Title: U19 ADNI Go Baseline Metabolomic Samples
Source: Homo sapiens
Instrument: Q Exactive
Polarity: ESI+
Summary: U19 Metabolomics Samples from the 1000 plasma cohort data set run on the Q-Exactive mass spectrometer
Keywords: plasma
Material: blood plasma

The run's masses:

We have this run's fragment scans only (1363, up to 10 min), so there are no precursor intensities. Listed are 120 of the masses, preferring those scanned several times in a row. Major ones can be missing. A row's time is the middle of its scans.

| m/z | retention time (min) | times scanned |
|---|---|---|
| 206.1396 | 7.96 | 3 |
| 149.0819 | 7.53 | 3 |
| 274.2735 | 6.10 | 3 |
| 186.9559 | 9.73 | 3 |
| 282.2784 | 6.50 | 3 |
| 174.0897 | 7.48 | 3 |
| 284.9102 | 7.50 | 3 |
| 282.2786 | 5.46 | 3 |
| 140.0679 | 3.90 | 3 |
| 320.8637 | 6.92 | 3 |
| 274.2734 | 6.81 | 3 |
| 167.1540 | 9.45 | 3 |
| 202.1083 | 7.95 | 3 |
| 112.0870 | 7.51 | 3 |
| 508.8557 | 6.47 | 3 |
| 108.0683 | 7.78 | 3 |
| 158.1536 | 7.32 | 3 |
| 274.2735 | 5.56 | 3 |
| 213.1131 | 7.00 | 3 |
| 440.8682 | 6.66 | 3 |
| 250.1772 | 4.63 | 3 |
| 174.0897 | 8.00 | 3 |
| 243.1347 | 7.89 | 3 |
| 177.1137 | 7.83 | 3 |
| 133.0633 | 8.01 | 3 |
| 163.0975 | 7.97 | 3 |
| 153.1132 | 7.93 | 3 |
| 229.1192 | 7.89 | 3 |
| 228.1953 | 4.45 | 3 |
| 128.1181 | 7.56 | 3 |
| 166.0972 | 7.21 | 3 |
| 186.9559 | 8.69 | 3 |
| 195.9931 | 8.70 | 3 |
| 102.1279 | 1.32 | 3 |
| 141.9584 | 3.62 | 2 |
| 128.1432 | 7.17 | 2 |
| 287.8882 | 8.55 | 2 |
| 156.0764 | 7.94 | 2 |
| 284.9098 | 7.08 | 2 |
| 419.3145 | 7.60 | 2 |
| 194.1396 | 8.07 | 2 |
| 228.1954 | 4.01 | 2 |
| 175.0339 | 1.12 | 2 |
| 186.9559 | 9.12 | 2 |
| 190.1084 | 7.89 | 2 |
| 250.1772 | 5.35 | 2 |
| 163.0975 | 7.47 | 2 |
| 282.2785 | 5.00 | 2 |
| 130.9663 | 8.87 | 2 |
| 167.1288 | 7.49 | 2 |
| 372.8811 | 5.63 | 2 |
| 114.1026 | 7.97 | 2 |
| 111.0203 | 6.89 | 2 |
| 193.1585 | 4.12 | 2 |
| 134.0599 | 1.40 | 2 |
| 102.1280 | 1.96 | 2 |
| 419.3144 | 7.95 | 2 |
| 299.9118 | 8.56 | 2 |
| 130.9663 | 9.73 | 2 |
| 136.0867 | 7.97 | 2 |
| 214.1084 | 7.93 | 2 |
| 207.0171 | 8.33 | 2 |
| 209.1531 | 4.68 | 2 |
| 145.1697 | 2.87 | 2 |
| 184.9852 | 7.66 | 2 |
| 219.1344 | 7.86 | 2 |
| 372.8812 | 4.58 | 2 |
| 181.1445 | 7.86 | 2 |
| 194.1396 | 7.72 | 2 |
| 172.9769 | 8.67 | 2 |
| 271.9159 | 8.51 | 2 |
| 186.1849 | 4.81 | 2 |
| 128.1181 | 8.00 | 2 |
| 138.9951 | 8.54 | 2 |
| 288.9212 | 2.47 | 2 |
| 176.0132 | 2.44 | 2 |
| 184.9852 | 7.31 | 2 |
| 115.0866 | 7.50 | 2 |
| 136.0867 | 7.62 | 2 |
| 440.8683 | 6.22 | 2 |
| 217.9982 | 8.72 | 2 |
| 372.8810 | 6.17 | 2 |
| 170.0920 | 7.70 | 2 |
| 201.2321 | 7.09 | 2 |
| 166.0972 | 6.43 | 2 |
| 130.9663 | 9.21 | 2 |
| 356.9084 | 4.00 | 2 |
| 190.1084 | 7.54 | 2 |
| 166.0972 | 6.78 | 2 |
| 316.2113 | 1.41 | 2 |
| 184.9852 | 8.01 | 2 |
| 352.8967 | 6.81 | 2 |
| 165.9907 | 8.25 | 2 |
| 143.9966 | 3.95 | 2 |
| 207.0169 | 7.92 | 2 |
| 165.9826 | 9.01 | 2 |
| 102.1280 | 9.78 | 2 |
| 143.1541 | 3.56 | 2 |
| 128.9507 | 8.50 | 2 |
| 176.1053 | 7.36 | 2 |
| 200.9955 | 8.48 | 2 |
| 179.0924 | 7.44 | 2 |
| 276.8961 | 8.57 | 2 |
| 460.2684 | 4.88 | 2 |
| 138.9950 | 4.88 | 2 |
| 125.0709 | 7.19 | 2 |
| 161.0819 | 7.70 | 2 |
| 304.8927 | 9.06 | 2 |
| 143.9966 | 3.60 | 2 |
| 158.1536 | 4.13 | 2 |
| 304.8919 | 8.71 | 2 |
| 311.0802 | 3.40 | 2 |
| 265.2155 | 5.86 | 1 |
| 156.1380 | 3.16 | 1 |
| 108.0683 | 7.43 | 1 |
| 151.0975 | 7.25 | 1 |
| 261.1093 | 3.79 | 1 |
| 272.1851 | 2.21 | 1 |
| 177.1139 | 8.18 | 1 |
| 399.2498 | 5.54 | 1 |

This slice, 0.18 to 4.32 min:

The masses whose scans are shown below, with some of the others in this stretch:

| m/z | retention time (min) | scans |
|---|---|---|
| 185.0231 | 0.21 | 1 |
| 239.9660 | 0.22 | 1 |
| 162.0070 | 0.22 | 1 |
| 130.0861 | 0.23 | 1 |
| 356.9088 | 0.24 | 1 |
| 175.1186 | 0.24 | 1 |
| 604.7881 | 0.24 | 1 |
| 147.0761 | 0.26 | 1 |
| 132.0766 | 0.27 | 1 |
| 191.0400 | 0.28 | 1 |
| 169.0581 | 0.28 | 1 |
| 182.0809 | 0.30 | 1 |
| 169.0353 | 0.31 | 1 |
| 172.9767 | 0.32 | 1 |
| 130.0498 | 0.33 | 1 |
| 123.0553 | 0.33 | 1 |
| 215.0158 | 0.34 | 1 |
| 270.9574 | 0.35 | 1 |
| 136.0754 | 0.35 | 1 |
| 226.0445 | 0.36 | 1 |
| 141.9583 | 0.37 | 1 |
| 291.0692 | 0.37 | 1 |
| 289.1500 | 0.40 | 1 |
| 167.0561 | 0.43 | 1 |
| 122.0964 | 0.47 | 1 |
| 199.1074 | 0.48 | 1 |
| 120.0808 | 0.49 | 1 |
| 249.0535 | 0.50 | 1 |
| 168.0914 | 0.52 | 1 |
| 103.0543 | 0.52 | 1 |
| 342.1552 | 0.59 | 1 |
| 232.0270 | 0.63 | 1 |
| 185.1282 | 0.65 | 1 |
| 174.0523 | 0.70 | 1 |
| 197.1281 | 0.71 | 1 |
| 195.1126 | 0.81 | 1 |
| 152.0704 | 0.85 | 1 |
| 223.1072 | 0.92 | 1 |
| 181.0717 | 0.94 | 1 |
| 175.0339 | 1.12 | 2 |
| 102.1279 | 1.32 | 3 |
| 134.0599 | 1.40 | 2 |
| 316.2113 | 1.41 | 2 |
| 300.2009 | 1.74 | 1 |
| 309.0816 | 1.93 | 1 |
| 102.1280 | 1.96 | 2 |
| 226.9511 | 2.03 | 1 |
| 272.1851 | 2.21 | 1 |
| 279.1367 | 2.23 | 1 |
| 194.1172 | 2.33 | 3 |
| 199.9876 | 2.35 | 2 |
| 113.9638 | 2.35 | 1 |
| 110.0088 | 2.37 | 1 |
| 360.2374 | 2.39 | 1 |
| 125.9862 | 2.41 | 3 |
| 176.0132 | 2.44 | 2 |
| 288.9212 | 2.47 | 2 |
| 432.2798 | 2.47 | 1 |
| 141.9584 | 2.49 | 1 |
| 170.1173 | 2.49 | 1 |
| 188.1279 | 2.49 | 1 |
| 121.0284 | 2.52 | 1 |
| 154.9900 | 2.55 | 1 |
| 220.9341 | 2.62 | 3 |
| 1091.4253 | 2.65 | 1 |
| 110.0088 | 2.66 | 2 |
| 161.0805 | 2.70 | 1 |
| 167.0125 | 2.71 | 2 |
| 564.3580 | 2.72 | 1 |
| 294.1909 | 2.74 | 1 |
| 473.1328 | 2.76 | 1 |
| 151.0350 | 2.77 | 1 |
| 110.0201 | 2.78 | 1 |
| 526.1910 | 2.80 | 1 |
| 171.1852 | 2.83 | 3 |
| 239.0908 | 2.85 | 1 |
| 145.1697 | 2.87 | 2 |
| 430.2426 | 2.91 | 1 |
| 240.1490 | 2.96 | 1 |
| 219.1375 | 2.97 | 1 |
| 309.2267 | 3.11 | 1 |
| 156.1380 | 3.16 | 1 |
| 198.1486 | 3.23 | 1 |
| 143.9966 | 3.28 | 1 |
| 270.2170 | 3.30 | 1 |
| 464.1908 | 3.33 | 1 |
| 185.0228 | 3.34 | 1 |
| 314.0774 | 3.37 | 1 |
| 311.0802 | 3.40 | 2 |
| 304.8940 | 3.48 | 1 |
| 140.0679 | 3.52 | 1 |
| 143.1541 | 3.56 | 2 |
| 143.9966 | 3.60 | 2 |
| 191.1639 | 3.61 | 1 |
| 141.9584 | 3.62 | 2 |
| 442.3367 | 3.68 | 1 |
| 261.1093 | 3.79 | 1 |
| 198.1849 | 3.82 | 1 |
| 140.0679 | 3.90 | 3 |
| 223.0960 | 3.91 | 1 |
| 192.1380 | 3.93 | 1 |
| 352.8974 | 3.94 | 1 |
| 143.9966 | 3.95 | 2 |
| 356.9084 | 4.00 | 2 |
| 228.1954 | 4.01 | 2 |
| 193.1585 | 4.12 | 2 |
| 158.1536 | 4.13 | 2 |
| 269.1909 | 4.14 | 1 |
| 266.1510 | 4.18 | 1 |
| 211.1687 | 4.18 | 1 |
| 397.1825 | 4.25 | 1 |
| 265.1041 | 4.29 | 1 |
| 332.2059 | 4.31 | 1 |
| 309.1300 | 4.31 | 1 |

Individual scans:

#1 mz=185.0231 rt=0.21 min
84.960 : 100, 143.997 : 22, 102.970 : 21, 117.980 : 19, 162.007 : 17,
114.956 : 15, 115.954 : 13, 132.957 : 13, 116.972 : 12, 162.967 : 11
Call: Reads as inorganic or metal-containing ion.

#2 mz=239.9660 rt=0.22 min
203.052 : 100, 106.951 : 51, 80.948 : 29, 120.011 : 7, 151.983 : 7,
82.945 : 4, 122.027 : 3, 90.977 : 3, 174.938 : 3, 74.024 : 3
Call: Reads as inorganic or metal-containing ion.

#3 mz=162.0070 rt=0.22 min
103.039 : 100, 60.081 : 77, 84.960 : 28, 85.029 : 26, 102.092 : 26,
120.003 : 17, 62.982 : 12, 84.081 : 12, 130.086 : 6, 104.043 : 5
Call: Reads as inorganic or metal-containing ion. A better scan would help confirm this.

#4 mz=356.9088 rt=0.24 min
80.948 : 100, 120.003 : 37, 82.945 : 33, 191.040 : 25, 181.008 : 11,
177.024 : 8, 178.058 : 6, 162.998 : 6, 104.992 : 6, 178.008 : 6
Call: Reads as inorganic or metal-containing ion. A better scan would help confirm this.

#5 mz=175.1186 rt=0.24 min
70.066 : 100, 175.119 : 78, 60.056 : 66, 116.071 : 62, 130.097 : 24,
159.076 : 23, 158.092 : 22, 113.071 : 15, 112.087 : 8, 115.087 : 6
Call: [M+H]+ of C6H14N4O2; best candidate, uncertain: Arginine, NC(N)=NCCCC(N)C(=O)O. Likely class: Carboxylic acids and derivatives.
Ranked candidates for C6H14N4O2 [M+H]+: Arginine, NC(N)=NCCCC(N)C(=O)O (68%); not listed (32%)
Assigned peaks: 70.066: C4H8N+; 112.087: C5H10N3+ loss of CH5NO2; 113.071: C5H9N2O+ loss of CH6N2O; 115.087: C5H11N2O+ loss of CH4N2O; 116.071: C5H10NO2+ loss of CH5N3; 130.097: C5H12N3O+ loss of CH3NO; 158.092: C6H12N3O2+ loss of NH3; 175.119: precursor

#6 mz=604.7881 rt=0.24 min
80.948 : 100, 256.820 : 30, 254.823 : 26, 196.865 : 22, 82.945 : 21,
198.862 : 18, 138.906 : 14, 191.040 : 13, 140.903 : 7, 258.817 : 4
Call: Reads as inorganic or metal-containing ion.

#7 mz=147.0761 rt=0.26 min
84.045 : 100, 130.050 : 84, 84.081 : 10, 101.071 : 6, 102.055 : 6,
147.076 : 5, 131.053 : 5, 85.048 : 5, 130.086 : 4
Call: Putatively Glutamine (C5H10N2O3, [M+H]+): N=C(O)CCC(N)C(=O)O A positional isomer or stereoisomer could give the same spectrum. Class: Organic acids and derivatives / Carboxylic acids and derivatives.
Assigned peaks: 84.045: C4H6NO+ loss of CH5NO2; 101.071: C4H9N2O+ loss of CH2O2; 102.055: C4H8NO2+ loss of CH3NO; 130.050: C5H8NO3+ loss of NH3; 147.076: precursor

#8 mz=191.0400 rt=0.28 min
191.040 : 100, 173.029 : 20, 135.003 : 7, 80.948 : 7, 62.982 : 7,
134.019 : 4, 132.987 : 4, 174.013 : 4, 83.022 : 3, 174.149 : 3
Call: Comes out with scan 7, and together they fit one molecule, C5H10N2O3, as [M+H]+ there and [M+2Na-H]+ here. Going by this scan only: Losses from the precursor: NH3 to 174.013, H2O to 173.029.

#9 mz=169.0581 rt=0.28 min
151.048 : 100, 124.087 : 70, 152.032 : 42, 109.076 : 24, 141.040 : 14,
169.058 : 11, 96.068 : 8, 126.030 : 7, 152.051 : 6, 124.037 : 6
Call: Comes out with scan 7, and the two masses fit one molecule, C5H10N2O3, as [M+H]+ there and [M+Na]+ here. [M+Na]+ of C5H10N2O3: Glutamine, NC(=O)CCC(N)C(=O)O. Likely class: Carboxylic acids and derivatives.
Ranked candidates for C5H10N2O3 [M+Na]+: Glutamine, NC(=O)CCC(N)C(=O)O (93%); not listed (7%)
Assigned peaks: 124.037: C4H7NNaO2+ loss of CH3NO; 151.048: C5H8N2NaO2+ loss of H2O; 152.032: C5H7NNaO3+ loss of NH3; 169.058: precursor

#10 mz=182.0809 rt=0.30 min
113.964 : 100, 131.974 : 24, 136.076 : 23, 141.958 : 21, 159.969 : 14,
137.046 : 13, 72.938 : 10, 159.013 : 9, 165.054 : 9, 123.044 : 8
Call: Composition C9H12NO3+; not identified further. Some main peaks are unassigned, so the spectrum may be mixed.

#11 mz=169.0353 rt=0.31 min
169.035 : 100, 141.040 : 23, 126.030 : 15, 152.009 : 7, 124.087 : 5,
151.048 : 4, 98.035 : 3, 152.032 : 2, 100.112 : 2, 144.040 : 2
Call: [M+H]+ of C5H4N4O3, probably Uric acid, O=c1[nH]c(=O)c2[nH]c(O)nc2[nH]1. Likely class: Imidazopyrimidines.
Ranked candidates for C5H4N4O3 [M+H]+: Uric acid, O=c1[nH]c(=O)c2[nH]c(O)nc2[nH]1 (79%); 2,4-dihydro-1H-pyrazolo[4,3-d]pyrimidine-3,5,7-trione, O=c1[nH]c(=O)c2[nH][nH]c(=O)c2[nH]1 (5%); not listed (16%)
Assigned peaks: 98.035: C3H4N3O+ loss of C2HNO2; 126.030: C4H4N3O2+ loss of HNCO; 141.040: C4H5N4O2+ loss of CO; 169.035: precursor

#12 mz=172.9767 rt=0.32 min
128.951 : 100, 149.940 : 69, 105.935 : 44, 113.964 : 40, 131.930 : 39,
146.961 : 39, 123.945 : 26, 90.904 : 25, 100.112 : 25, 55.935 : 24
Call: Reads as inorganic or metal-containing ion.

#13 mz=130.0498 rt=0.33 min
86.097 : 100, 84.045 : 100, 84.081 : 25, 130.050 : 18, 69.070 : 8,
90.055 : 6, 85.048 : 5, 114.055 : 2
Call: Elutes with scan 7, and the two masses fit one molecule, C5H10N2O3, as [M+H]+ there and [M+H-NH3]+ here. That would make the ion C5H8NO3+.

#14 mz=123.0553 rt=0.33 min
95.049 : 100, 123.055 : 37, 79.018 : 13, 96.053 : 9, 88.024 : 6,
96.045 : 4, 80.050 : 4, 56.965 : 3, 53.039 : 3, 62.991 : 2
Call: Composition C6H7N2O+; not identified further.

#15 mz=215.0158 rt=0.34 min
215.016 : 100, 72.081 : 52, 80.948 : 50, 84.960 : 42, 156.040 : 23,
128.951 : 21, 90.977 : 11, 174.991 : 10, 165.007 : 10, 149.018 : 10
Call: Best ion formula, uncertain: C6H8NaO7+. A better scan would help confirm this. Some main peaks are unassigned, so the spectrum may be mixed.

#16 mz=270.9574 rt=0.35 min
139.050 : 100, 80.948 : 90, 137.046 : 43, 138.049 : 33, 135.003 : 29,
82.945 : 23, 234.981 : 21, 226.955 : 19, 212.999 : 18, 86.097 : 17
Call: Reads as inorganic or metal-containing ion. A better scan would help confirm this.

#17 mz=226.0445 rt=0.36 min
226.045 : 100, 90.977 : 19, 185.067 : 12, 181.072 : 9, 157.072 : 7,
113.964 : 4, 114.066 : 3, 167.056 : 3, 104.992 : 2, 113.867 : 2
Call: Reads as inorganic or metal-containing ion. A better scan would help confirm this.

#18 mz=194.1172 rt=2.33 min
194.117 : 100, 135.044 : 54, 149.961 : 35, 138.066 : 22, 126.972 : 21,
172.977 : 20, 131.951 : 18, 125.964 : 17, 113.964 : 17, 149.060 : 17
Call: Composition C11H16NO2+; not identified further. A better scan would help confirm this. Some main peaks are unassigned, so the spectrum may be mixed.

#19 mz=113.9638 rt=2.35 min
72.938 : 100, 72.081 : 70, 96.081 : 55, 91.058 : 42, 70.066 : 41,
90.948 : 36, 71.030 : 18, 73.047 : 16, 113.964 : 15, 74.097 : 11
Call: Probably not a sample metabolite as such: iron adduct ion, FeC2H4NO+. A better scan would help confirm this.

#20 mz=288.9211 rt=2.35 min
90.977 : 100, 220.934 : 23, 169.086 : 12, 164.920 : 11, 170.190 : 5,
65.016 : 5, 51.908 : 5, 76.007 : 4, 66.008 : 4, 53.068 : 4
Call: Reads as inorganic or metal-containing ion. A better scan would help confirm this.

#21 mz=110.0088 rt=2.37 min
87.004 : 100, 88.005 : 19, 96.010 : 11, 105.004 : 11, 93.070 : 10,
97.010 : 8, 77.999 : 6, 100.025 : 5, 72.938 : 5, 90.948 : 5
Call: Probably not a sample metabolite as such: magnesium adduct ion, MgC3H4NO2+.

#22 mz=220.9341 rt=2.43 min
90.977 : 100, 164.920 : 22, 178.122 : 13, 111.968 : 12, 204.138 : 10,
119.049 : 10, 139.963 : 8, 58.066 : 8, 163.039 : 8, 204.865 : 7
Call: Reads as inorganic or metal-containing ion.

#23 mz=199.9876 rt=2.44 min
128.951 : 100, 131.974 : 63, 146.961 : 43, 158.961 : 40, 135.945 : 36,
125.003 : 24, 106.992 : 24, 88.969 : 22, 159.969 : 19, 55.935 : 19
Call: Reads as inorganic or metal-containing ion.

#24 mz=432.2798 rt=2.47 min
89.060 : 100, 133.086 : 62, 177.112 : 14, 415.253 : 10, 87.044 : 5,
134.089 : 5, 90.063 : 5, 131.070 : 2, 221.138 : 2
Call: [M+NH4]+ of C18H38O10, probably Nonaethylene glycol, OCCOCCOCCOCCOCCOCCOCCOCCOCCO. Likely class: Organooxygen compounds.
Ranked candidates for C18H38O10 [M+NH4]+: Nonaethylene glycol, OCCOCCOCCOCCOCCOCCOCCOCCOCCO (88%); not listed (12%)
Assigned peaks: 87.044: C4H7O2+; 89.060: C4H9O2+ (piece *CCOCCO); 133.086: C6H13O3+ (piece *CCOCCOCCO); 177.112: C8H17O4+ (piece *CCOCCOCCOCCO); 415.253: C18H39O10+ loss of NH3

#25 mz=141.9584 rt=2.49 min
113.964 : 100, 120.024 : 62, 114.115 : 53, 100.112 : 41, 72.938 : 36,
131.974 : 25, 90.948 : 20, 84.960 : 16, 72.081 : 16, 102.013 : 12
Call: Reads as inorganic or metal-containing ion.

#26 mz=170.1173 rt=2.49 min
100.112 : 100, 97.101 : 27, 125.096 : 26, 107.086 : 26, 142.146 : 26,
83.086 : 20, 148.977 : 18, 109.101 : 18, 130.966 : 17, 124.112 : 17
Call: Ion C9H16NO2+, likely [M+H]+ of C9H15NO2; structure open.
Assigned peaks: 83.086: C6H11+ loss of C3H5NO2; 97.101: C7H13+ loss of C2H3NO2; 100.112: C6H14N+ loss of C3H2O2; 107.086: C8H11+ loss of CH5NO2; 109.101: C8H13+ loss of CH3NO2; 124.112: C8H14N+ loss of CH2O2; 125.096: C8H13O+ loss of CH3NO

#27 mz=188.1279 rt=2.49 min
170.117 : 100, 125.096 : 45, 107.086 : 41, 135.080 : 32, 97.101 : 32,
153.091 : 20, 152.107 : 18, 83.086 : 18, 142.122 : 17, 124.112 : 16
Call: [M+H]+ of C9H17NO3; best candidate, uncertain: 9-amino-9-oxononanoic acid, NC(=O)CCCCCCCC(=O)O. Likely class: Fatty Acyls.
Ranked candidates for C9H17NO3 [M+H]+: 9-amino-9-oxononanoic acid, NC(=O)CCCCCCCC(=O)O (51%); 8-amino-7-oxononanoic acid, CC(N)C(=O)CCCCCC(=O)O (7%); 8-amino-2-methyl-8-oxooctanoic acid, CC(CCCCCC(N)=O)C(=O)O (5%); not listed (37%)
Assigned peaks: 83.086: C6H11+; 97.101: C7H13+ loss of C2H5NO3; 107.086: C8H11+; 124.112: C8H14N+ loss of CH2O2 + H2O; 125.096: C8H13O+ loss of CH5NO2; 135.080: C9H11O+ loss of 2 H2O + NH3; 142.122: C8H16NO+ loss of CH2O2; 152.107: C9H14NO+ loss of 2 H2O; 153.091: C9H13O2+ loss of H2O + NH3; 170.117: C9H16NO2+ loss of H2O

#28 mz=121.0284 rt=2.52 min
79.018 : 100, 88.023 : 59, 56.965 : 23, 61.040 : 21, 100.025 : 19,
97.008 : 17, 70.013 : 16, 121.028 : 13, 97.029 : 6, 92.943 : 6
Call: Best ion formula, uncertain: C7H5O2+.

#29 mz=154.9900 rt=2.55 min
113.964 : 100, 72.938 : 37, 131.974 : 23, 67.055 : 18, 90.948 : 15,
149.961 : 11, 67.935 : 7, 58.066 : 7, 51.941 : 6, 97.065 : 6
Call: Probably not a sample metabolite as such: iron adduct ion, FeC4H7N2O+.

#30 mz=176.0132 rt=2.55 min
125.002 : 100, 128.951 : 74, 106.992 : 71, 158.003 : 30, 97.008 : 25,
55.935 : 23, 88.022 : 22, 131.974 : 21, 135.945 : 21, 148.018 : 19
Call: Reads as inorganic or metal-containing ion. A better scan would help confirm this.

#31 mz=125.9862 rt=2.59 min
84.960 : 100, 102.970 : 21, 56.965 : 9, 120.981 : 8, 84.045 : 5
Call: Probably not a sample metabolite as such: calcium adduct ion, CaC3H4NO2+.

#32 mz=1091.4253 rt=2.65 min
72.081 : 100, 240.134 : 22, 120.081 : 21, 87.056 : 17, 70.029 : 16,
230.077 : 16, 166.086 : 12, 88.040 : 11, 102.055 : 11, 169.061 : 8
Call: By mass alone: 169.061 C7H9N2O3+, 166.086 C9H12NO2+, 120.081 C8H10N+, 102.055 C4H8NO2+.

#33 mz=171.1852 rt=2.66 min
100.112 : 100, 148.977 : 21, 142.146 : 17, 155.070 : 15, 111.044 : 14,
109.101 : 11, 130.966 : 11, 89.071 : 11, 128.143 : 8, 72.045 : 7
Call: Ion C10H23N2+, likely [M+H]+ of C10H22N2; structure open.
Assigned peaks: 100.112: C6H14N+ loss of C4H9N; 128.143: C8H18N+ loss of C2H5N

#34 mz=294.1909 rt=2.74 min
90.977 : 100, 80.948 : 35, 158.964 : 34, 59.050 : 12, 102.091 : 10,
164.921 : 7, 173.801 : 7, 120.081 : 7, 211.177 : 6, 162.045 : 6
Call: Reads as inorganic or metal-containing ion.

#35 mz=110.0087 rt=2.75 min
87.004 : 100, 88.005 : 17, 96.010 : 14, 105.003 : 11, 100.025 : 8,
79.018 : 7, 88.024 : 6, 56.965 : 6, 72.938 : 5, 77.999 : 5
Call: Probably not a sample metabolite as such: magnesium adduct ion, MgC3H4NO2+.

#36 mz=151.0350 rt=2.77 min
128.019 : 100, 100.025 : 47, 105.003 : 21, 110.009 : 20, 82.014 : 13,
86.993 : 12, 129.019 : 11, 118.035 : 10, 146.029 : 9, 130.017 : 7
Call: Probably not a sample metabolite as such: magnesium adduct ion, MgC5H7N2O2+.

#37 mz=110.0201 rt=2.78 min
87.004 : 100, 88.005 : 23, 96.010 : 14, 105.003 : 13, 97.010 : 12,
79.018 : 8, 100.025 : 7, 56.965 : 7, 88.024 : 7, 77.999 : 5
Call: Reads as inorganic or metal-containing ion.

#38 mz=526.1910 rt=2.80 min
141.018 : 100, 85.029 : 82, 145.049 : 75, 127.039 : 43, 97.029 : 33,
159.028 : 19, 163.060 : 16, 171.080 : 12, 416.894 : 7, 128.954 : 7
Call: Best ion formula, uncertain: C24H32NO12+.
Assigned peaks: 85.029: C4H5O2+; 97.029: C5H5O2+; 127.039: C6H7O3+; 141.018: C6H5O4+; 145.049: C6H9O4+; 159.028: C6H7O5+; 163.060: C6H11O5+; 171.080: C12H11O+

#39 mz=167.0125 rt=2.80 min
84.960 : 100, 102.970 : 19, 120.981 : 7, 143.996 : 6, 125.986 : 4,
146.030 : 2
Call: Reads as inorganic or metal-containing ion.

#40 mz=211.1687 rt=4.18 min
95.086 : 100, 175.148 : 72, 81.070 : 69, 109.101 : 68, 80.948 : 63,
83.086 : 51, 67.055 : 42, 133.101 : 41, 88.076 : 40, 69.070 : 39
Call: Probably FA 13:1;O, C13H24O3, as [M+H-H2O]+.
Assigned peaks: 67.055: C5H7+; 69.070: C5H9+; 81.070: C6H9+; 83.086: C6H11+; 95.086: C7H11+; 109.101: C8H13+; 133.101: C10H13+; 175.148: C13H19+ loss of 2 H2O

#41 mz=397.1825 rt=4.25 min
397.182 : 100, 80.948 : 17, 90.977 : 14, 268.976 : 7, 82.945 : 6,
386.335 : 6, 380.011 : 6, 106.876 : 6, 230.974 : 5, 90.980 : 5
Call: Best ion formula, uncertain: C18H30NaO8+. Another ion of the same compound would help confirm this.

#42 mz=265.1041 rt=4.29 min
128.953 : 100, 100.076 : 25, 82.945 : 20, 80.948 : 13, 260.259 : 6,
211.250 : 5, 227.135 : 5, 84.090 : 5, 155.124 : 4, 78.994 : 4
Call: Reads as inorganic or metal-containing ion.

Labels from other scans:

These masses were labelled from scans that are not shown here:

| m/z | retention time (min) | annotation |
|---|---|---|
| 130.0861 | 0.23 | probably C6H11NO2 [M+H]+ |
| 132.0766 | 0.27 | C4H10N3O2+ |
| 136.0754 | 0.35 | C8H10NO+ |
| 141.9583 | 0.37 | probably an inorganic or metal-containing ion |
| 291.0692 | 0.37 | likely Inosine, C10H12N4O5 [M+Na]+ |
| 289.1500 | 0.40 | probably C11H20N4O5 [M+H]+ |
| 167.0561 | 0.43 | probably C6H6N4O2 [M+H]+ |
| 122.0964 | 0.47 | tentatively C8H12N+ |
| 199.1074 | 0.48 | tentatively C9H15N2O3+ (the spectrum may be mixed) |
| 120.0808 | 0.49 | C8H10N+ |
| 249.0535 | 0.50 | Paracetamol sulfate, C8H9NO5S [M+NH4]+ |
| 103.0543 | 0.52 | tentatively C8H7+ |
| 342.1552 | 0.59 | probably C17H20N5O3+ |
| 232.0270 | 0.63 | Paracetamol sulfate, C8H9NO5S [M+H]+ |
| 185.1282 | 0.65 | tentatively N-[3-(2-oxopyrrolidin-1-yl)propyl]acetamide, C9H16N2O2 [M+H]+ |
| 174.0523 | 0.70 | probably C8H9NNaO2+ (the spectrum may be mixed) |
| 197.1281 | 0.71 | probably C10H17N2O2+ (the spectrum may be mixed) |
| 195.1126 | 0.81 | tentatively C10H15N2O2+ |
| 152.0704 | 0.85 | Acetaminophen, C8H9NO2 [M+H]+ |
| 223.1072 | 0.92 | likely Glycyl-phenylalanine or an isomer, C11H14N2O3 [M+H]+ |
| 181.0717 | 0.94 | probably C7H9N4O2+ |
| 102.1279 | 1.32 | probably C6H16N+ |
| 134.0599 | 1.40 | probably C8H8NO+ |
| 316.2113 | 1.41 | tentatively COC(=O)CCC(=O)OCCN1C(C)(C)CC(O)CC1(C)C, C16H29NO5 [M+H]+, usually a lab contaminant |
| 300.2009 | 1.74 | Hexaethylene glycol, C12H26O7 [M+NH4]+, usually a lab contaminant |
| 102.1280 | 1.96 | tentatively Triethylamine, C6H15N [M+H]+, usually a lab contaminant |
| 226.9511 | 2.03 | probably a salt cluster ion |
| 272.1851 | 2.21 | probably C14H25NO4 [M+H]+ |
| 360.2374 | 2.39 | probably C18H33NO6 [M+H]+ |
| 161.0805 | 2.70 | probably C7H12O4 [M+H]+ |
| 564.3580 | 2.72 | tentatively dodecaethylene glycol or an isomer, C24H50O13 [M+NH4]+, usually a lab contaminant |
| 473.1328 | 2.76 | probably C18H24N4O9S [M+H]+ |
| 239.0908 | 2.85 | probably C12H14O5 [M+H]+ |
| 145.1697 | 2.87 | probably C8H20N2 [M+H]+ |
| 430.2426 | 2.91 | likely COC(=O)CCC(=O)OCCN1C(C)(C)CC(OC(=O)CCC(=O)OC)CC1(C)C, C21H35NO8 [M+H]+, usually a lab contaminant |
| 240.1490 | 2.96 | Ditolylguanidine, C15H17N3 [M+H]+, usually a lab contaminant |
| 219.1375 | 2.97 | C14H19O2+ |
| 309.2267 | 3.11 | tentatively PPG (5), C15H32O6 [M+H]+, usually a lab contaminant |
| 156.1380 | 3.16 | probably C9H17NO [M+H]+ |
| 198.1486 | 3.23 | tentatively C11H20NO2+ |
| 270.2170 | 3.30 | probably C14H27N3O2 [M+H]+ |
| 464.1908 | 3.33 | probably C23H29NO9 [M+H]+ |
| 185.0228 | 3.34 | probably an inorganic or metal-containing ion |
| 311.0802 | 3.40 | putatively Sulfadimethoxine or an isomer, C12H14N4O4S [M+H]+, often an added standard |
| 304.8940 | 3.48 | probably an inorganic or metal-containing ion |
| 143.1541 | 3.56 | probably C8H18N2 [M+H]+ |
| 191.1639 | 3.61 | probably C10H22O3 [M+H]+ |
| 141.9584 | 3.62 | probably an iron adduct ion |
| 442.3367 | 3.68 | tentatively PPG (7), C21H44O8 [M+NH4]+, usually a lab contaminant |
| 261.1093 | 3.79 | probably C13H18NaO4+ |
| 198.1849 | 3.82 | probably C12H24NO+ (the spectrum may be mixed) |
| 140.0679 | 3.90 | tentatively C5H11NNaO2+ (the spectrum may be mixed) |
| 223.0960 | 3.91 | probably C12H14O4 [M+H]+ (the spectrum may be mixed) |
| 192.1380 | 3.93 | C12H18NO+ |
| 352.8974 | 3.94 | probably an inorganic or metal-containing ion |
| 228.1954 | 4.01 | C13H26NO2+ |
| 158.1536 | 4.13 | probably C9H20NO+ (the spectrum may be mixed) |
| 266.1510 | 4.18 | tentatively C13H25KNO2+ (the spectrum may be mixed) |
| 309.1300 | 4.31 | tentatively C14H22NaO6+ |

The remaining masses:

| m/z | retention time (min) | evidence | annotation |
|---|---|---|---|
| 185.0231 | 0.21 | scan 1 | probably an inorganic or metal-containing ion |
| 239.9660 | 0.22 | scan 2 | probably an inorganic or metal-containing ion |
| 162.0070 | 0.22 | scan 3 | probably an inorganic or metal-containing ion |
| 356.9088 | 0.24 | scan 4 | probably an inorganic or metal-containing ion |
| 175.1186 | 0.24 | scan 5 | tentatively Arginine, C6H14N4O2 [M+H]+ |
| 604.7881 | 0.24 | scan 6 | probably an inorganic or metal-containing ion |
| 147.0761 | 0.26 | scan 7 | putatively Glutamine, C5H10N2O3 [M+H]+ |
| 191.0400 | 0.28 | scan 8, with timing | probably [M+2Na-H]+ of the molecule that gives 147.0761 (putatively Glutamine) |
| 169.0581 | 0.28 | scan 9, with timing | probably [M+Na]+ of the molecule that gives 147.0761 (putatively Glutamine) |
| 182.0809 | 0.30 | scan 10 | probably C9H12NO3+ (the spectrum may be mixed) |
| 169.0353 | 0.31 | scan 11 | likely Uric acid, C5H4N4O3 [M+H]+ |
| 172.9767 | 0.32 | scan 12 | probably an inorganic or metal-containing ion |
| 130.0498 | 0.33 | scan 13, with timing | probably [M+H-NH3]+ of the molecule that gives 147.0761 (putatively Glutamine) |
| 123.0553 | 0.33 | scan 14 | probably C6H7N2O+ |
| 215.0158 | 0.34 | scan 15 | tentatively C6H8NaO7+ (the spectrum may be mixed) |
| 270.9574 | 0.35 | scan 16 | probably an inorganic or metal-containing ion |
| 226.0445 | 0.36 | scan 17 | probably an inorganic or metal-containing ion |
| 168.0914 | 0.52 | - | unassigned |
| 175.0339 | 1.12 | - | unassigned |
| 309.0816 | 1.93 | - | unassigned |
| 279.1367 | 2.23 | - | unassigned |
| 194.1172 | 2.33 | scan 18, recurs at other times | probably C11H16NO2+ (the spectrum may be mixed) (perhaps background, or a peak's tail) |
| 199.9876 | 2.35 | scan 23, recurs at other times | probably an inorganic or metal-containing ion (perhaps background, or a peak's tail) |
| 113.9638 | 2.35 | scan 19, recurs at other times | probably an iron adduct ion (perhaps background, or a peak's tail) |
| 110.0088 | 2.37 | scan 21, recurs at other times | probably a magnesium adduct ion (perhaps background, or a peak's tail) |
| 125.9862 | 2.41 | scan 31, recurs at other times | probably a calcium adduct ion (perhaps background, or a peak's tail) |
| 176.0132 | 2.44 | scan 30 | probably an inorganic or metal-containing ion |
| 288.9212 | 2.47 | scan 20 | probably an inorganic or metal-containing ion |
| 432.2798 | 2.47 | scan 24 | likely Nonaethylene glycol, C18H38O10 [M+NH4]+, usually a lab contaminant |
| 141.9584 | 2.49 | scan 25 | probably an inorganic or metal-containing ion |
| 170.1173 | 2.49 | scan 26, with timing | probably [M+H-H2O]+ of the molecule that gives 188.1279 (tentatively 9-amino-9-oxononanoic acid) |
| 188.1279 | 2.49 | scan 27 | tentatively 9-amino-9-oxononanoic acid, C9H17NO3 [M+H]+ |
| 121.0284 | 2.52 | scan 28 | tentatively C7H5O2+ |
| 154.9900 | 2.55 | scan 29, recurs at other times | probably an iron adduct ion (perhaps background, or a peak's tail) |
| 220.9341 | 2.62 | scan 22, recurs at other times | probably an inorganic or metal-containing ion (perhaps background, or a peak's tail) |
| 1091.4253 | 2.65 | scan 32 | unassigned |
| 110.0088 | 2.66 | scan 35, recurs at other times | probably a magnesium adduct ion (perhaps background, or a peak's tail) |
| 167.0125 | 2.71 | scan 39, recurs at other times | probably an inorganic or metal-containing ion (perhaps background, or a peak's tail) |
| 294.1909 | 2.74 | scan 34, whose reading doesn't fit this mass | unassigned |
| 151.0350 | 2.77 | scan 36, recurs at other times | probably a magnesium adduct ion (perhaps background, or a peak's tail) |
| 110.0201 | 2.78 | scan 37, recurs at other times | probably an inorganic or metal-containing ion (perhaps background, or a peak's tail) |
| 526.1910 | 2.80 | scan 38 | tentatively C24H32NO12+ |
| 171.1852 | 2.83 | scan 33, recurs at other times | probably C10H22N2 [M+H]+ (perhaps background, or a peak's tail) |
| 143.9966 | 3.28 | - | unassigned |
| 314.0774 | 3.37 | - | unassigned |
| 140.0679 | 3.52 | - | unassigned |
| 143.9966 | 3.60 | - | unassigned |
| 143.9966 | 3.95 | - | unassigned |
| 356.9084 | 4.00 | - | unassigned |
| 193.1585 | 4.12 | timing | probably [M+H-2H2O]+ of the molecule that gives 211.1687 (likely FA 13:1;O) |
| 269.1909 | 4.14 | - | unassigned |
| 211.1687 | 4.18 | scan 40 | likely FA 13:1;O, C13H24O3 [M+H-H2O]+ |
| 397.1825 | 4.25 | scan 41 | tentatively C18H30NaO8+ |
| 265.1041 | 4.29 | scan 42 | probably an inorganic or metal-containing ion |
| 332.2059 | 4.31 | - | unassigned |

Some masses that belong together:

- At 0.26 min, 4 masses probably come from one molecule, putatively Glutamine (C5H10N2O3): 147.0761 [M+H]+, 169.0581 [M+Na]+, 191.0400 [M+2Na-H]+ and 130.0498 [M+H-NH3]+.
- At 2.49 min, 2 masses probably come from one molecule, tentatively 9-amino-9-oxononanoic acid (C9H17NO3): 188.1279 [M+H]+ and 170.1173 [M+H-H2O]+.
- At 4.18 min, 2 masses probably come from one molecule, likely FA 13:1;O (C13H24O3): 211.1687 [M+H-H2O]+ and 193.1585 [M+H-2H2O]+.